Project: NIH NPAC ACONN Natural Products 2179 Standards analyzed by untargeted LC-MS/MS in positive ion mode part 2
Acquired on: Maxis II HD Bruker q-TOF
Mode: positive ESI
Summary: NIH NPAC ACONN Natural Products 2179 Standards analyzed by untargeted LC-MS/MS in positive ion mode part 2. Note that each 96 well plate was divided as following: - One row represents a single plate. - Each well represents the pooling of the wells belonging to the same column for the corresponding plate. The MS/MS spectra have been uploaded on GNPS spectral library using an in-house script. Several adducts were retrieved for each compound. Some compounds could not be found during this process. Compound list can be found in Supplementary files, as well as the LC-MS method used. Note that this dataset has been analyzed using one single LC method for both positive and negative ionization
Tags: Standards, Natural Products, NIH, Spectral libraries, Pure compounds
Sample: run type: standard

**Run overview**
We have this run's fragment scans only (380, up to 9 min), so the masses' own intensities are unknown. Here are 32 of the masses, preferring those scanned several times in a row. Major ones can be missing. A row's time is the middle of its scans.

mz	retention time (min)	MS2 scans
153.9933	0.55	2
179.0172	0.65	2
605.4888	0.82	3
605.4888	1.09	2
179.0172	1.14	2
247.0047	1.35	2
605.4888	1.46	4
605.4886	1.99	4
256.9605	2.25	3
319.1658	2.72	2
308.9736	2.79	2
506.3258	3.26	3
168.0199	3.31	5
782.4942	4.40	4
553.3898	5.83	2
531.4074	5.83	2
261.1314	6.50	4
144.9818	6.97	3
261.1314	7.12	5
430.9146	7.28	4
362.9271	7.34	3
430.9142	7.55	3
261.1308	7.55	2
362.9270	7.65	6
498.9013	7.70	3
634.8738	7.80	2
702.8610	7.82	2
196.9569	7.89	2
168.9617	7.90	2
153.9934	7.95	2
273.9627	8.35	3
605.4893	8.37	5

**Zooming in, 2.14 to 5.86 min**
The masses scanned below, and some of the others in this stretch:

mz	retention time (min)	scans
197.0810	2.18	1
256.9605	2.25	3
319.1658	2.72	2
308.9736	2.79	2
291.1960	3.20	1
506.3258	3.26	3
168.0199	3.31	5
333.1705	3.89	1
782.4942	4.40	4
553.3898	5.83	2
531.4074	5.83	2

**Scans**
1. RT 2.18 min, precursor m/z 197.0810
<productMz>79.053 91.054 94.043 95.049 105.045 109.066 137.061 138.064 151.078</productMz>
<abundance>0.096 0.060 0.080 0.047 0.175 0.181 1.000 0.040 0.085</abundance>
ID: Likely formula C10H12O4 ([M+H]+, ion C10H13O4+).

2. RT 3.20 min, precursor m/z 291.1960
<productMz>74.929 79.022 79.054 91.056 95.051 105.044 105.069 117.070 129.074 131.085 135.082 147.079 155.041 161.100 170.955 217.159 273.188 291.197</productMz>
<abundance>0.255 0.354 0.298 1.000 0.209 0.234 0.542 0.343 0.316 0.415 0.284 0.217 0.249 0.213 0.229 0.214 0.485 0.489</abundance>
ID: The ion is C18H27O3+.

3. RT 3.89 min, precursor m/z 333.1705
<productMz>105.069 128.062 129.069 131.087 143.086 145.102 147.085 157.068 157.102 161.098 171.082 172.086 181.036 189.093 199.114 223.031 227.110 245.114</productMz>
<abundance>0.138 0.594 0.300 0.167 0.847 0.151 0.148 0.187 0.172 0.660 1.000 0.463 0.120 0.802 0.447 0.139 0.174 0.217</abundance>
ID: Likely formula C19H24O5 ([M+H]+, ion C19H25O5+).
Chance of each structure for C19H24O5 [M+H]+: 0.21 CCCC(=O)OC1CC(C)=C2C(=O)C=C(C)C2C2OC(=O)C(C)C12; 0.03 C=C1CC(OC(=O)CCC)C2C(=C)C(=O)OC2C2C(C)C(=O)CC12; 0.76 other

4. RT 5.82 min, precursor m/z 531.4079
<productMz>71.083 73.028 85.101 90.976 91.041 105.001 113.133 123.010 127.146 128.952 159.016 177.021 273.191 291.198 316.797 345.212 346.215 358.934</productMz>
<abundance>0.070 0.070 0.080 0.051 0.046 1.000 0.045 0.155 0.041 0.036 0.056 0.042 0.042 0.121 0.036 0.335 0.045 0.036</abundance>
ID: Likely formula C30H58O5S ([M+H]+, ion C30H59O5S+). Class: Carboxylic acids and derivatives.
Chance of each structure for C30H58O5S [M+H]+: 0.44 Didodecyl 3,3'-sulphinylbispropionate, CCCCCCCCCCCCOC(=O)CC[S+]([O-])CCC(=O)OCCCCCCCCCCCC; 0.04 CCCCCCCCCCCCOC(=O)CCSCCC(=O)OCCCCCCC(O)CCCCC; 0.03 CCCCCCCCCCCCOC(=O)CCSCC(O)C(=O)OCCCCCCCCCCCC; 0.03 CCCCCCCCCCCCOC(=O)CCSCCC(=O)OCCCCCCCCCCCCO (in silico); 0.46 other

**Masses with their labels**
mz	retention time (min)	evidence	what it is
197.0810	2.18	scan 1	probably C10H12O4 [M+H]+
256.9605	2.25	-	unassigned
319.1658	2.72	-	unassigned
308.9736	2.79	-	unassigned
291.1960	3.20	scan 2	C18H27O3+
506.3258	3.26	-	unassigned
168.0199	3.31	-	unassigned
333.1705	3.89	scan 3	probably C19H24O5 [M+H]+
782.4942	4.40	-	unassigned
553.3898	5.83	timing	probably [M+Na]+ of the molecule that gives 531.4074 (C30H58O5S)
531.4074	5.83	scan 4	probably C30H58O5S [M+H]+

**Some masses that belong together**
- At 5.83 min, 2 masses probably come from one molecule, C30H58O5S: 531.4074 [M+H]+ and 553.3898 [M+Na]+.